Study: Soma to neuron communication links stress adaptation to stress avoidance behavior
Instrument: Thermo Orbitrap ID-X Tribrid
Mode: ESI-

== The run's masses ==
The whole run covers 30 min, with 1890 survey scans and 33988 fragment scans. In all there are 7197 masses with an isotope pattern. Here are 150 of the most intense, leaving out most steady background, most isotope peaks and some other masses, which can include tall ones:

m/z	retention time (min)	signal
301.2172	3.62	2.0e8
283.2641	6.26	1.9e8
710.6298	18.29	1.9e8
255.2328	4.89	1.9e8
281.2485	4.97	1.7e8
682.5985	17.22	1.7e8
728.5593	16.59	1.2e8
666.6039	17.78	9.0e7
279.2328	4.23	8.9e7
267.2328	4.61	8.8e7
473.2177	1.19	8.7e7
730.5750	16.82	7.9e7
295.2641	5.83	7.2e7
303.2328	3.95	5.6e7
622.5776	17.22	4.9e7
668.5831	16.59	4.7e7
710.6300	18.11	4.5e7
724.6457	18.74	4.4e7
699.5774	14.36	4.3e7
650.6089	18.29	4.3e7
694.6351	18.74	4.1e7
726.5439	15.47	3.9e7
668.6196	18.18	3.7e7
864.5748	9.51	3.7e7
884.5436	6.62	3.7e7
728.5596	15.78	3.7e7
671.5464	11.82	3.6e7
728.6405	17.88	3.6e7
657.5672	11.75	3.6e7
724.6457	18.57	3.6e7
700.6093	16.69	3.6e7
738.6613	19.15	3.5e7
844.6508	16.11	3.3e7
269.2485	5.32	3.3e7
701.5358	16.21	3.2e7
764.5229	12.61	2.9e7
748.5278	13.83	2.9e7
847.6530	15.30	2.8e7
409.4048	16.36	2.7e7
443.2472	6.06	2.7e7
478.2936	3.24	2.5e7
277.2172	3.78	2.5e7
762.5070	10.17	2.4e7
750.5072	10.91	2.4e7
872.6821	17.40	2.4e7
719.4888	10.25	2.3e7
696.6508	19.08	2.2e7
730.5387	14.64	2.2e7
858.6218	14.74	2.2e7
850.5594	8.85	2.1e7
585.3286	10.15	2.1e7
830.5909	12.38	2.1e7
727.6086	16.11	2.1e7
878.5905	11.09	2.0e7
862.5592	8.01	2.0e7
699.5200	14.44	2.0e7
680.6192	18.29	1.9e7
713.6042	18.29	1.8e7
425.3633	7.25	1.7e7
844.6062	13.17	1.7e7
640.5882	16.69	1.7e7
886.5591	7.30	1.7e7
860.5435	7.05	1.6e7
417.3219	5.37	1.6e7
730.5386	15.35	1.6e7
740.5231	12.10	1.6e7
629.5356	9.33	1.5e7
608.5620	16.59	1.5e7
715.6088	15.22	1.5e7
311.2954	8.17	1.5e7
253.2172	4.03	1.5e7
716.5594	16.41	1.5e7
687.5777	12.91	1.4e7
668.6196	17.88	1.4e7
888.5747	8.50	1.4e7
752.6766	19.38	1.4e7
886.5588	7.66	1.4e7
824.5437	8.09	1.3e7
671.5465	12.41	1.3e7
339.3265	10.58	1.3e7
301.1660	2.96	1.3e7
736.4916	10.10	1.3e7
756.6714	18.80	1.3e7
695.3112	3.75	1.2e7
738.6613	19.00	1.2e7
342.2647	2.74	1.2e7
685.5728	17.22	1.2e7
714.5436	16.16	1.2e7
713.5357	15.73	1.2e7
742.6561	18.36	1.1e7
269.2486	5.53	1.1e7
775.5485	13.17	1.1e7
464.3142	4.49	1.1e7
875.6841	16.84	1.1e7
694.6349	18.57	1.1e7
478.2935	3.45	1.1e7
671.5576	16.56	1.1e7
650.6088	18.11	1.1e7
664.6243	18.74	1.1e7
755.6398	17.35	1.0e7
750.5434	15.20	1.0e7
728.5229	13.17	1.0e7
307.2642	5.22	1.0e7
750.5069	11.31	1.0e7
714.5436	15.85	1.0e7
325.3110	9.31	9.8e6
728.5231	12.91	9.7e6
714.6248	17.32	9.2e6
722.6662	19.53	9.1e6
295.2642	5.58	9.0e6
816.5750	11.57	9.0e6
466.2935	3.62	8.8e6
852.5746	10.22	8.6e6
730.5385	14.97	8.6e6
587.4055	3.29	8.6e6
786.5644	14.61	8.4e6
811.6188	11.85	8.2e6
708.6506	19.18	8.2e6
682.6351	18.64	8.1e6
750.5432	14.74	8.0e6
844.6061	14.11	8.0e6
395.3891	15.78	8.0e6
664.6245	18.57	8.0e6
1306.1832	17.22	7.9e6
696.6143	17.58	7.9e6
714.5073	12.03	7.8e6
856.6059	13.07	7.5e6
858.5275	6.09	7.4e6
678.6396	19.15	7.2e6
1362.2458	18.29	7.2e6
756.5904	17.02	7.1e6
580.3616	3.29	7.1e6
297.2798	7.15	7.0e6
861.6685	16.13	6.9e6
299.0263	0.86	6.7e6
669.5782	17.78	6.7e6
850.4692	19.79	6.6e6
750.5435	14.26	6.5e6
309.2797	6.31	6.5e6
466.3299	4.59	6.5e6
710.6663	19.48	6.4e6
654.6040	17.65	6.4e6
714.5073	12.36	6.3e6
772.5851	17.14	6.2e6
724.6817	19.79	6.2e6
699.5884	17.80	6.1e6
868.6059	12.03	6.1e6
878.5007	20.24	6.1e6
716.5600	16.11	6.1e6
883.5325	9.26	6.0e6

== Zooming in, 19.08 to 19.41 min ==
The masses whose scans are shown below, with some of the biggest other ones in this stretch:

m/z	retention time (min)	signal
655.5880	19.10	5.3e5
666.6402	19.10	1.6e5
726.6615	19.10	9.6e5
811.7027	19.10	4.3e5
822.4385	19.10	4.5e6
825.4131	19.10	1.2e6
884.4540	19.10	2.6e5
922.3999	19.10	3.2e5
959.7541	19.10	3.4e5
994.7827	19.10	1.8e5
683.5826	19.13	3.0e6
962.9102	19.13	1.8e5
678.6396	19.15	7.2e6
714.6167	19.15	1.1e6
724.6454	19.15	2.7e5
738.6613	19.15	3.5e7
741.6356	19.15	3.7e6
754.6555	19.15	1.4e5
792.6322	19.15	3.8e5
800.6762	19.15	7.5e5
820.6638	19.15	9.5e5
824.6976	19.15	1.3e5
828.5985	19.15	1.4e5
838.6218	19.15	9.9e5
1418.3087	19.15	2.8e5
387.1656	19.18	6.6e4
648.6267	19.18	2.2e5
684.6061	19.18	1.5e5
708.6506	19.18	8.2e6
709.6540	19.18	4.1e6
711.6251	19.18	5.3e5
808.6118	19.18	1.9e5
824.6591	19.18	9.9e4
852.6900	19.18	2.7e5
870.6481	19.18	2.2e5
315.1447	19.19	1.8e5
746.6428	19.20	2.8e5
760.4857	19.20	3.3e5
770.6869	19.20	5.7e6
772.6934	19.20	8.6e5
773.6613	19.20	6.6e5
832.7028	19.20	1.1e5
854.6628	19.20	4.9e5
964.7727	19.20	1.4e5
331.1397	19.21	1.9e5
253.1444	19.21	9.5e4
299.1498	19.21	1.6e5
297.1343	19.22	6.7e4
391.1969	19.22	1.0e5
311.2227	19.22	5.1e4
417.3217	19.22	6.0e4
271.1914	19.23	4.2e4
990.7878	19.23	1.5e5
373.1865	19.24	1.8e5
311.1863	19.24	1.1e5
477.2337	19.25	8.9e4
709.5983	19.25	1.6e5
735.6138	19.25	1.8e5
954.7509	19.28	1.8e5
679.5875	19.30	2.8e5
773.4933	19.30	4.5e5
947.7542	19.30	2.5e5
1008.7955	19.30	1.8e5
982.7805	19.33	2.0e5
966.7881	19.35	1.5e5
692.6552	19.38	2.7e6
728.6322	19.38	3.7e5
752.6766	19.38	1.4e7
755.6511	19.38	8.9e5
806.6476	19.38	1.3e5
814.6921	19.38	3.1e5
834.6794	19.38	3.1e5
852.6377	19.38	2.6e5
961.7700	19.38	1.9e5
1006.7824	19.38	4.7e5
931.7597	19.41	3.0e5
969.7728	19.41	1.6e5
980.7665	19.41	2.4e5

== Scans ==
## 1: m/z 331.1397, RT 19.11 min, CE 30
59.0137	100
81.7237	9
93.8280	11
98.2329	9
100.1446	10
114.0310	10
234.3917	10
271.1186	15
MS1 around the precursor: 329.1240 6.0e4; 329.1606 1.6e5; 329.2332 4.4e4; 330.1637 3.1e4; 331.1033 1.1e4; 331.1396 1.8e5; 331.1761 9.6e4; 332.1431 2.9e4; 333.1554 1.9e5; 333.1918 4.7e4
The ion is C15H23O8-.
Assigned peaks: 59.0137 = C2H3O2-; 271.1186 = C13H19O6- loss of C2H4O2

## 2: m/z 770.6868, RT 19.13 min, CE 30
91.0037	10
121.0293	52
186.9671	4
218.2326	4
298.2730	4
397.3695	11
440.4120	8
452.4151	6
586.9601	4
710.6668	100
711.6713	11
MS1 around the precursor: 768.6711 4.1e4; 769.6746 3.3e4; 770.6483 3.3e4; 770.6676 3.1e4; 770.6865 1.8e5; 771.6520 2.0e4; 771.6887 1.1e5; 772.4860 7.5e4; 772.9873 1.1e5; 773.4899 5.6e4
Likely formula C44H89NO5 ([M+CH3COO]-, ion C46H92NO7-).
Assigned peaks: 91.0037 = C2H3O4-; 121.0293 = C7H5O2-; 397.3695 = C25H49O3-; 440.4120 = C27H54NO3-; 710.6668 = C44H88NO5- loss of C2H4O2

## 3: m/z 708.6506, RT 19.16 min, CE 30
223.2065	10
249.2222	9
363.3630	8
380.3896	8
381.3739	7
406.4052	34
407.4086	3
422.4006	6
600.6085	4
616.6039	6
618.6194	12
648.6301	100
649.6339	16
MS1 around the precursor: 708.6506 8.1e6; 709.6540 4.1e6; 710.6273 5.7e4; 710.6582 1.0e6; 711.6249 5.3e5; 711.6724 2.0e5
Likely formula C42H83NO3 ([M+CH3COO]-, ion C44H86NO5-).
Assigned peaks: 223.2065 = C15H27O-; 249.2222 = C17H29O-; 363.3630 = C25H47O-; 380.3896 = C25H50NO-; 381.3739 = C25H49O2-; 406.4052 = C27H52NO-; 422.4006 = C27H52NO2-; 616.6039 = C41H78NO2- loss of C3H8O3; 618.6194 = C41H80NO2- loss of C3H6O3; 648.6301 = C42H82NO3- loss of C2H4O2

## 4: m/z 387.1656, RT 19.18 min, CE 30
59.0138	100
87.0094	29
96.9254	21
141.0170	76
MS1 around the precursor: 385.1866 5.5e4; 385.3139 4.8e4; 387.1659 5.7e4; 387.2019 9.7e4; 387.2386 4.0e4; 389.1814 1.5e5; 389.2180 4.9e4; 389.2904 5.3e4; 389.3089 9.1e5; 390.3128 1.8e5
The ion is C18H27O9-.
Assigned peaks: 59.0138 = C2H3O2-; 87.0094 = C3H3O3-

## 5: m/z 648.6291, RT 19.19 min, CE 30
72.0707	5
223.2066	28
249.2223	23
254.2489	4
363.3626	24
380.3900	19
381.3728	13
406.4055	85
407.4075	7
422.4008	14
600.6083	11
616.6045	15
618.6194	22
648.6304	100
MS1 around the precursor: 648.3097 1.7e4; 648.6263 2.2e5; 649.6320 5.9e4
The ion is C42H82NO3-.
Assigned peaks: 223.2066 = C15H27O-; 249.2223 = C17H29O-; 254.2489 = C16H32NO-; 363.3626 = C25H47O-; 380.3900 = C25H50NO-; 381.3728 = C25H49O2-; 406.4055 = C27H52NO-; 422.4008 = C27H52NO2-; 600.6083 = C41H78NO- loss of CH4O2; 616.6045 = C41H78NO2- loss of CH4O; 618.6194 = C41H80NO2- loss of CH2O; 648.6304 = C42H82NO3- (precursor)

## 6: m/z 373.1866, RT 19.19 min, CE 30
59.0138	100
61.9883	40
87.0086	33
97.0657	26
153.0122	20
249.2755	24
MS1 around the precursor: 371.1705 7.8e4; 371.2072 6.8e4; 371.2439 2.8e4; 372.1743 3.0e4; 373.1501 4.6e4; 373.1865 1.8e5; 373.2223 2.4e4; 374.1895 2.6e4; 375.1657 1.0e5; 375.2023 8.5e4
The ion is C18H29O8-.
Assigned peaks: 59.0138 = C2H3O2-; 87.0086 = C3H3O3-; 97.0657 = C6H9O-

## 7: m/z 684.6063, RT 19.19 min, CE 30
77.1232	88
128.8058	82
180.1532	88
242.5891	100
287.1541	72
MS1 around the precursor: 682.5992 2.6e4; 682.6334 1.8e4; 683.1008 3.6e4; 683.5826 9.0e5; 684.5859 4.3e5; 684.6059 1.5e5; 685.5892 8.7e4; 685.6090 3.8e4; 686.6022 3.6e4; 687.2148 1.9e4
The ion is C42H83ClNO3-. Another ion of the same compound would help confirm this. Much of the strong signal is not assigned to this ion. The spectrum may be mixed.

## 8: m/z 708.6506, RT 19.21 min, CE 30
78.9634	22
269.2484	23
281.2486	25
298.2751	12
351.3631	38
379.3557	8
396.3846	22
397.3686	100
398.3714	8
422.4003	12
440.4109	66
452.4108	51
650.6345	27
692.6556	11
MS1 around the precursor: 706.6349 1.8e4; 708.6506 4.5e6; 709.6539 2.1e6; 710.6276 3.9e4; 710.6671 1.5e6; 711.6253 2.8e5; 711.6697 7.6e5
Likely formula C44H87NO5 ([M-H]-, ion C44H86NO5-).
Assigned peaks: 269.2484 = C17H33O2-; 281.2486 = C18H33O2-; 298.2751 = C18H36NO2-; 351.3631 = C24H47O-; 396.3846 = C25H50NO2-; 397.3686 = C25H49O3-; 422.4003 = C27H52NO2-; 440.4109 = C27H54NO3-; 452.4108 = C28H54NO3-

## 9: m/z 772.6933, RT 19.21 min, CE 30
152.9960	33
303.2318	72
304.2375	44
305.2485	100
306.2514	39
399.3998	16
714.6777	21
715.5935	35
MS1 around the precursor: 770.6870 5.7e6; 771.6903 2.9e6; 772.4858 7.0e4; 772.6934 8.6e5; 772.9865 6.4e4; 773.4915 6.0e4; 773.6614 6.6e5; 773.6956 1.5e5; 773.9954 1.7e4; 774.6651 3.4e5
Best ion formula, uncertain: C46H92NO7-. The selected precursor is its M+2 isotope peak.

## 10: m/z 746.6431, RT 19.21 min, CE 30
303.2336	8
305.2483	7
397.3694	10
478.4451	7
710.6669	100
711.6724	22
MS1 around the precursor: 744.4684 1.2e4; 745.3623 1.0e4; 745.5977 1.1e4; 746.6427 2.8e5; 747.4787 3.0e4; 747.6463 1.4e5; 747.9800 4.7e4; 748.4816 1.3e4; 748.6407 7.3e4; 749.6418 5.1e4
Elutes with scan 2, and together they fit one molecule, C44H89NO5, as [M+CH3COO]- there and [M+Cl]- here. Probably Cer 44:0;O4, C44H89NO5, as [M+Cl]-.
Assigned peaks: 303.2336 = C20H31O2-; 305.2483 = C20H33O2-; 397.3694 = C25H49O3-; 710.6669 = C44H88NO5- loss of HCl

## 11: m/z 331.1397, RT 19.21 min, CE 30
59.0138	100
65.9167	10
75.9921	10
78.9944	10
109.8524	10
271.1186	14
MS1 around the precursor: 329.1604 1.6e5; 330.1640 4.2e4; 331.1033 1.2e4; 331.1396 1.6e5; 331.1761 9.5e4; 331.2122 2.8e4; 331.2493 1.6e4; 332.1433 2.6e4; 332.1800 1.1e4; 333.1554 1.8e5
Best ion formula, uncertain: C15H23O8-.
Assigned peaks: 59.0138 = C2H3O2-; 271.1186 = C13H19O6- loss of C2H4O2

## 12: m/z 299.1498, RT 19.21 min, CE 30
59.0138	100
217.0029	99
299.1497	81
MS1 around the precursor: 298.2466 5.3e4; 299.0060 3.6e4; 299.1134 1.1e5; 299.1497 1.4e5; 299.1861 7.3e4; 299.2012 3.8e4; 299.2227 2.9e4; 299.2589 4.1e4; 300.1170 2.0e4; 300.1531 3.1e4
The ion is C15H23O6-. Another ion of the same compound would help confirm this.
Assigned peaks: 59.0138 = C2H3O2-; 299.1497 = C15H23O6- (precursor)

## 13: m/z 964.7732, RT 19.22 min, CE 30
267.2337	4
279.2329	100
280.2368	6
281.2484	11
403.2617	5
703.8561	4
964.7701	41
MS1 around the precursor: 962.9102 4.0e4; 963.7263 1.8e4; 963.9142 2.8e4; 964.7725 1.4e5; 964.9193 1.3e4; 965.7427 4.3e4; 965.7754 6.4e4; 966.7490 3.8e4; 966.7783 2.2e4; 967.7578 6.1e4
[M-H]- of C57H108NO8P; a weak lead is CCCCCC=CCC=CCCCCCCCC(=O)OC(COC=CCCCCCCCCCCCCCCCCCC)COP(=O)(O)OCCNC(=O)CCCCCCCCCCCCC or something close to it.
Assigned peaks: 279.2329 = C18H31O2-; 281.2484 = C18H33O2-; 403.2617 = C21H40O5P-; 964.7701 = C57H107NO8P- (precursor)

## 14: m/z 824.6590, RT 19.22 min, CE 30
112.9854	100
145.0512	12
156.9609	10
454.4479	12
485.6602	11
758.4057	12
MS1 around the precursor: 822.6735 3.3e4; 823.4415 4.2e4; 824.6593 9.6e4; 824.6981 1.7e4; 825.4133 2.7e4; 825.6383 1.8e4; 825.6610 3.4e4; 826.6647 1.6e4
Appears at about the same time as scan 10, and together they fit one molecule, C44H89NO5, as [M+Cl]- there and [M+CF3COO]- here. A weak lead: Cer 44:0;O4, C44H89NO5, [M+CF3COO]-. Another ion of the same compound would help confirm this.
Assigned peaks: 112.9854 = C2F3O2-; 145.0512 = C6H9O4-

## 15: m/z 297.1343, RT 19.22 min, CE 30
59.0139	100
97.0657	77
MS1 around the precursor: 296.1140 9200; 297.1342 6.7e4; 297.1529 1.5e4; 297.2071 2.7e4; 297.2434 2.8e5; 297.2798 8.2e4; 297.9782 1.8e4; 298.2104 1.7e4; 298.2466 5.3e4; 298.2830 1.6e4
Best ion formula, uncertain: C15H21O6-. The spectrum may be mixed.
Assigned peaks: 59.0139 = C2H3O2-; 97.0657 = C6H9O-

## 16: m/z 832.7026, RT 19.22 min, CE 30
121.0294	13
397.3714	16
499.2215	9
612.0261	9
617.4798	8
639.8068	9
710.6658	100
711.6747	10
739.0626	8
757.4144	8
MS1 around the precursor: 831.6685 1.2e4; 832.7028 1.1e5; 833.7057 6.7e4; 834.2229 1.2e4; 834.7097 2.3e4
Best ion formula, uncertain: C51H94NO7-.
Assigned peaks: 121.0294 = C7H5O2-; 397.3714 = C28H47N-•; 617.4798 = C38H65O6-; 710.6658 = C44H88NO5-

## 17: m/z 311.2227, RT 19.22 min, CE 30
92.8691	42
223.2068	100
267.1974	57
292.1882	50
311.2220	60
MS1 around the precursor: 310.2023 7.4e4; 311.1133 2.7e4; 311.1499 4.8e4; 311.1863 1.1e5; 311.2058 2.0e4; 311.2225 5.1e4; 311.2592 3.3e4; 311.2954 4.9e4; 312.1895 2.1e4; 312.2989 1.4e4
The ion is C18H31O4-.
Assigned peaks: 223.2068 = C15H27O- loss of C3H4O3; 267.1974 = C16H27O3- loss of C2H4O; 311.2220 = C18H31O4- (precursor)

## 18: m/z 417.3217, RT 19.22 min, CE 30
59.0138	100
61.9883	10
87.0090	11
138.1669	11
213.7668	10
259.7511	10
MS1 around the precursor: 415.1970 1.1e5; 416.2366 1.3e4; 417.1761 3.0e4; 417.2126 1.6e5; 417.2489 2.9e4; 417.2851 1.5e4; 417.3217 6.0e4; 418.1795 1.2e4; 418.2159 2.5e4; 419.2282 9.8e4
The ion is C23H45O6-.
Assigned peaks: 59.0138 = C2H3O2-; 87.0090 = C3H3O3-

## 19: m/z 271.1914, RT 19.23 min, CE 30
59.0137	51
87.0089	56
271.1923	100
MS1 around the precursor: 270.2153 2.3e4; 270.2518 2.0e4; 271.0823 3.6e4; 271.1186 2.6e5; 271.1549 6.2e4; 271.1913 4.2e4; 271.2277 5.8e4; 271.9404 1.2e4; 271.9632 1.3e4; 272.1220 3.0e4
The ion is C15H27O4-.
Assigned peaks: 59.0137 = C2H3O2-; 87.0089 = C3H3O3-; 271.1923 = C15H27O4- (precursor)

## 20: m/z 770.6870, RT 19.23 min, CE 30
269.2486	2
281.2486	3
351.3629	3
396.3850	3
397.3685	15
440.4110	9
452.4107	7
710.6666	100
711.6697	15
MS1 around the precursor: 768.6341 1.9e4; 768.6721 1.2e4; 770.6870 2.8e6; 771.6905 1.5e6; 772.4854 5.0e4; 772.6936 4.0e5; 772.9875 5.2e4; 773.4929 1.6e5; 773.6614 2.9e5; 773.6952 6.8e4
Likely formula C44H89NO5 ([M+CH3COO]-, ion C46H92NO7-).
Assigned peaks: 397.3685 = C25H49O3-; 440.4110 = C27H54NO3-; 452.4107 = C28H54NO3-; 710.6666 = C44H88NO5- loss of C2H4O2

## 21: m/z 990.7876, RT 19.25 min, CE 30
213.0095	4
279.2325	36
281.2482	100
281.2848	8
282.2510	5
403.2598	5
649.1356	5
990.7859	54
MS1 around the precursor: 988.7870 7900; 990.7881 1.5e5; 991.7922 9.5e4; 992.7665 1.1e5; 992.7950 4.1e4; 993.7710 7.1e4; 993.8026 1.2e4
Best ion formula, uncertain: C59H109NO8P-.
Assigned peaks: 279.2325 = C18H31O2-; 281.2482 = C18H33O2-; 281.2848 = C19H37O-; 990.7859 = C59H109NO8P- (precursor)

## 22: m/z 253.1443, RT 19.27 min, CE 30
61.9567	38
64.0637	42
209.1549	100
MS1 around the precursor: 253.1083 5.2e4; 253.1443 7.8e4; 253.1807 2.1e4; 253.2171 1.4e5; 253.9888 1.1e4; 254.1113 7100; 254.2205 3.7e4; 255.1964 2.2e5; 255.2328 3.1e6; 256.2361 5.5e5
Likely formula C14H22O4 ([M-H]-, ion C14H21O4-). The spectrum may be mixed.
Assigned peaks: 209.1549 = C13H21O2- loss of CO2
Possible structures for C14H22O4 [M-H]- (probability): 26% C=C1C(=O)OC(CCCCCCCC)C1C(=O)O; 4% 4-methyl-2-octyl-5-oxo-2H-furan-3-carboxylic acid, CCCCCCCCC1OC(=O)C(C)=C1C(=O)O; 70% other

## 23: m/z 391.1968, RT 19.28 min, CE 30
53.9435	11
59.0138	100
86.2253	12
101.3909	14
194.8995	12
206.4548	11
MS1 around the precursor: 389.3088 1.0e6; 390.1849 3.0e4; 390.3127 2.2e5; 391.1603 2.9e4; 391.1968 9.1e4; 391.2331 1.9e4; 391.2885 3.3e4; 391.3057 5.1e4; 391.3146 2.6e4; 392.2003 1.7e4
Best ion formula, uncertain: C18H31O9-. The spectrum may be mixed.
Assigned peaks: 59.0138 = C2H3O2-

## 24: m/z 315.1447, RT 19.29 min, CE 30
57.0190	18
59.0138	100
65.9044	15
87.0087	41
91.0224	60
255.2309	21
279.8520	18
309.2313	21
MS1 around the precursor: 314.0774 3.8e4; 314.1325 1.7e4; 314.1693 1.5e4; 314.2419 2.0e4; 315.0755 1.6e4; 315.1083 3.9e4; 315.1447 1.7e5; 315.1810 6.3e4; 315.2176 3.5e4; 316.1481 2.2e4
Best ion formula, uncertain: C15H23O7-. A better scan would help confirm this.

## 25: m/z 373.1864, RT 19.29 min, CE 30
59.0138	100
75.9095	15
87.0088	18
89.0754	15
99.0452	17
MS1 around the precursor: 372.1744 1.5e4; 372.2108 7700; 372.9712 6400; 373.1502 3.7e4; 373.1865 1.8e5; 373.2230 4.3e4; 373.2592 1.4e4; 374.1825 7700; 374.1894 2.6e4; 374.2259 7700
Best ion formula, uncertain: C18H29O8-.
Assigned peaks: 59.0138 = C2H3O2-; 87.0088 = C3H3O3-; 99.0452 = C5H7O2-

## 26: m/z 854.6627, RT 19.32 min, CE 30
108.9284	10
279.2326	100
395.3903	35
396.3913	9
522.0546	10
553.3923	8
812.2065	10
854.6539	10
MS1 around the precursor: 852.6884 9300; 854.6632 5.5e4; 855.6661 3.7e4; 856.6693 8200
Likely formula C49H94NO8P ([M-H]-, ion C49H93NO8P-).
Assigned peaks: 279.2326 = C18H31O2-; 395.3903 = C26H51O2-; 854.6539 = C49H93NO8P- (precursor)

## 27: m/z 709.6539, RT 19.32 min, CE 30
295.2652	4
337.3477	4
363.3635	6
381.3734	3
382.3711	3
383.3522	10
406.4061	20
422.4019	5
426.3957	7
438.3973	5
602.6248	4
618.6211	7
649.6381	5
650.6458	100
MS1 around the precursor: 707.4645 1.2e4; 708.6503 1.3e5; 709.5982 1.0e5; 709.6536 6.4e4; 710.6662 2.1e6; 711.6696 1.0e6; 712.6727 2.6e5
A weak lead: Cer 42:1;O2, C42H83NO3, [M+CH3COO]-. The selected precursor is its M+1 isotope peak. The spectrum may be mixed.

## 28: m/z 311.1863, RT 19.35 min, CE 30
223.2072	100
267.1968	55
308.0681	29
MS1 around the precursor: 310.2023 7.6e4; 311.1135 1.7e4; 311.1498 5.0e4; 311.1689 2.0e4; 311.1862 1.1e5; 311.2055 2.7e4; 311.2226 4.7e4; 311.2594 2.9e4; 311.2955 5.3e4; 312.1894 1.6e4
Best ion formula, uncertain: C17H27O5-. The spectrum may be mixed.
Assigned peaks: 223.2072 = C15H27O- loss of C2O4; 267.1968 = C16H27O3- loss of CO2
Possible structures for C17H28O5 [M-H]- (probability): 21% COC(C)(C)CCCC(C)CC=C(C(=O)O)C(C)=CC(=O)O; 4% 11-(2-hydroxy-3,4-dimethyl-5-oxofuran-2-yl)undecanoic acid, CC1=C(C)C(O)(CCCCCCCCCCC(=O)O)OC1=O; 75% other

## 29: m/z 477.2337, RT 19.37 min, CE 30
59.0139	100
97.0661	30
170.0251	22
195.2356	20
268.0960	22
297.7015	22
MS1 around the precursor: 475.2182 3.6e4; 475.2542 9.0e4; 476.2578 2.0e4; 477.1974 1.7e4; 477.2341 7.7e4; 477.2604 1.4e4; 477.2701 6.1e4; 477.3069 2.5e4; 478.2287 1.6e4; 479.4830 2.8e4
Best ion formula, uncertain: C22H37O11-. A better scan would help confirm this. The spectrum may be mixed.
Assigned peaks: 59.0139 = C2H3O2-; 97.0661 = C6H9O-; 268.0960 = C13H16O6-•

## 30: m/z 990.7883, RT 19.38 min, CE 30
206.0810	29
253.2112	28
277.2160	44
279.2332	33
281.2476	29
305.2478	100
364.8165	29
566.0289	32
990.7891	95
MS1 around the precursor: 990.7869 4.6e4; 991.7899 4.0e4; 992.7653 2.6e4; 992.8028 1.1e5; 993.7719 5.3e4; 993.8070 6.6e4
Best ion formula, uncertain: C59H109NO8P-.
Assigned peaks: 279.2332 = C18H31O2-; 281.2476 = C18H33O2-; 305.2478 = C20H33O2-; 990.7891 = C59H109NO8P- (precursor)

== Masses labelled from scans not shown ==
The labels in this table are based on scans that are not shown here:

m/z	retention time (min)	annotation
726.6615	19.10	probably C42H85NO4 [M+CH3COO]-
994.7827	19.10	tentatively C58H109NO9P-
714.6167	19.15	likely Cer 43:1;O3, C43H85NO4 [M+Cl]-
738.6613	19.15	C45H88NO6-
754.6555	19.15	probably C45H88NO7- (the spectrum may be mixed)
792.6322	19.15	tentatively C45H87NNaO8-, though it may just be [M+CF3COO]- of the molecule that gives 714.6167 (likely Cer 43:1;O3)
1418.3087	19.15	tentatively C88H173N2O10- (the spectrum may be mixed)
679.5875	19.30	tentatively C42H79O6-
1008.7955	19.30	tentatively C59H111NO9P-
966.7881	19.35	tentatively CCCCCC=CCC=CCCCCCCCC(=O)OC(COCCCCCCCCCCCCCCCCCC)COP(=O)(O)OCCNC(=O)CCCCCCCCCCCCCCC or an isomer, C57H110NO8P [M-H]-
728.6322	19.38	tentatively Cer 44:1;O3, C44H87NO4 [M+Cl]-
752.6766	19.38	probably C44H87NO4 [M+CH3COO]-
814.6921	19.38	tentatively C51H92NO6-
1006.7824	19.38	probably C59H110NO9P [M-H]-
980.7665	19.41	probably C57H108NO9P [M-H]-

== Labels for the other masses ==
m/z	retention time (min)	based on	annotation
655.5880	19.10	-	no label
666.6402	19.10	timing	probably [M-H]- of the molecule that gives 726.6615 (C42H85NO4)
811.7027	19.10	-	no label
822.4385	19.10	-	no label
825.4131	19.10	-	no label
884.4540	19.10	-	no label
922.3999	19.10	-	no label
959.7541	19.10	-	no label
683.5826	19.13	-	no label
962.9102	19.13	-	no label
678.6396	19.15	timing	probably [M-H]- of the molecule that gives 714.6167 (likely Cer 43:1;O3)
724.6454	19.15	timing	probably [M+HCOO]- of the molecule that gives 714.6167 (likely Cer 43:1;O3)
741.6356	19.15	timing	probably [M+NO3]- of the molecule that gives 714.6167 (likely Cer 43:1;O3)
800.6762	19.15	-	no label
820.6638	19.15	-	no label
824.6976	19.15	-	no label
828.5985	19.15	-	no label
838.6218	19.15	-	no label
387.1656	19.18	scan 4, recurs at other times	C18H27O9- (perhaps background, or a peak's tail)
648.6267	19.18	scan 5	C42H82NO3-
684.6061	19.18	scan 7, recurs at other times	probably C42H83ClNO3- (the spectrum may be mixed) (perhaps background, or a peak's tail)
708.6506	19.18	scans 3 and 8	probably C42H83NO3 [M+CH3COO]-
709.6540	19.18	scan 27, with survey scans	probably an isotope peak of 708.6506
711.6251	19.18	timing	probably [M+NO3]- of the molecule that gives 708.6506 (C42H83NO3)
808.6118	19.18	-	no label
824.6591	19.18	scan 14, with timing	probably [M+CF3COO]- of the molecule that gives 746.6428 (likely Cer 44:0;O4)
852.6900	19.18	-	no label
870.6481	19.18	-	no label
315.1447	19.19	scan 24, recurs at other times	tentatively C15H23O7- (perhaps background, or a peak's tail)
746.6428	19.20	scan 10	likely Cer 44:0;O4, C44H89NO5 [M+Cl]-
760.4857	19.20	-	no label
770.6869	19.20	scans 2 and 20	probably C44H89NO5 [M+CH3COO]-
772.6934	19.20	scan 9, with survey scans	probably an isotope peak of 770.6869
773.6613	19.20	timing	probably [M+NO3]- of the molecule that gives 746.6428 (likely Cer 44:0;O4)
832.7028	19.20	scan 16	tentatively C51H94NO7-
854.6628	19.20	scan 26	probably C49H94NO8P [M-H]-
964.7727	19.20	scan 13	tentatively CCCCCC=CCC=CCCCCCCCC(=O)OC(COC=CCCCCCCCCCCCCCCCCCC)COP(=O)(O)OCCNC(=O)CCCCCCCCCCCCC or an isomer, C57H108NO8P [M-H]-
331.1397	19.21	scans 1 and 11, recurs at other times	C15H23O8- (perhaps background, or a peak's tail)
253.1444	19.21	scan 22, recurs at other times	probably C14H22O4 [M-H]- (the spectrum may be mixed) (perhaps background, or a peak's tail)
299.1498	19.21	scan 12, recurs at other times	probably C15H23O6- (perhaps background, or a peak's tail)
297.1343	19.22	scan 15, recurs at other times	tentatively C15H21O6- (the spectrum may be mixed) (perhaps background, or a peak's tail)
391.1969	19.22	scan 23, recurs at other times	tentatively C18H31O9- (the spectrum may be mixed) (perhaps background, or a peak's tail)
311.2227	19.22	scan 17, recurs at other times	C18H31O4- (perhaps background, or a peak's tail)
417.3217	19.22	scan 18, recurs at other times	C23H45O6- (perhaps background, or a peak's tail)
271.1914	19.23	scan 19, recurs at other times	C15H27O4- (perhaps background, or a peak's tail)
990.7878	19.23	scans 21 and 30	tentatively C59H109NO8P-
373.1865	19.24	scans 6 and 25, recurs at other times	C18H29O8- (perhaps background, or a peak's tail)
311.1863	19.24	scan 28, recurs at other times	tentatively C17H27O5- (the spectrum may be mixed) (perhaps background, or a peak's tail)
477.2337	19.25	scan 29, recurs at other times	tentatively C22H37O11- (the spectrum may be mixed) (perhaps background, or a peak's tail)
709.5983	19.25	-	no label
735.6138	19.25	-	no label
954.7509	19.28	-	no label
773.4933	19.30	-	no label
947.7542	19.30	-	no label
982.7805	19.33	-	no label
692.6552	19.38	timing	probably [M-H]- of the molecule that gives 728.6322 (tentatively Cer 44:1;O3)
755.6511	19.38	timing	probably [M+NO3]- of the molecule that gives 728.6322 (tentatively Cer 44:1;O3)
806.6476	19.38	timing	probably [M+CF3COO]- of the molecule that gives 728.6322 (tentatively Cer 44:1;O3)
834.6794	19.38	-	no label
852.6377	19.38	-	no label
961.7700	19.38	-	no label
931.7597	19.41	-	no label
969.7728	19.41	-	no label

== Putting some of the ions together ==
- At 19.10 min, 2 masses probably come from one molecule, C42H85NO4: 726.6615 [M+CH3COO]- and 666.6402 [M-H]-.
- At 19.15 min, 4 masses probably come from one molecule, likely Cer 43:1;O3 (C43H85NO4): 714.6167 [M+Cl]-, 678.6396 [M-H]-, 724.6454 [M+HCOO]- and 741.6356 [M+NO3]-.
- At 19.18 min, 2 masses probably come from one molecule, C42H83NO3: 708.6506 [M+CH3COO]- and 711.6251 [M+NO3]-.
- At 19.20 min, 3 masses probably come from one molecule, likely Cer 44:0;O4 (C44H89NO5): 746.6428 [M+Cl]-, 773.6613 [M+NO3]- and 824.6591 [M+CF3COO]-.
- At 19.38 min, 4 masses probably come from one molecule, tentatively Cer 44:1;O3 (C44H87NO4): 728.6322 [M+Cl]-, 692.6552 [M-H]-, 755.6511 [M+NO3]- and 806.6476 [M+CF3COO]-.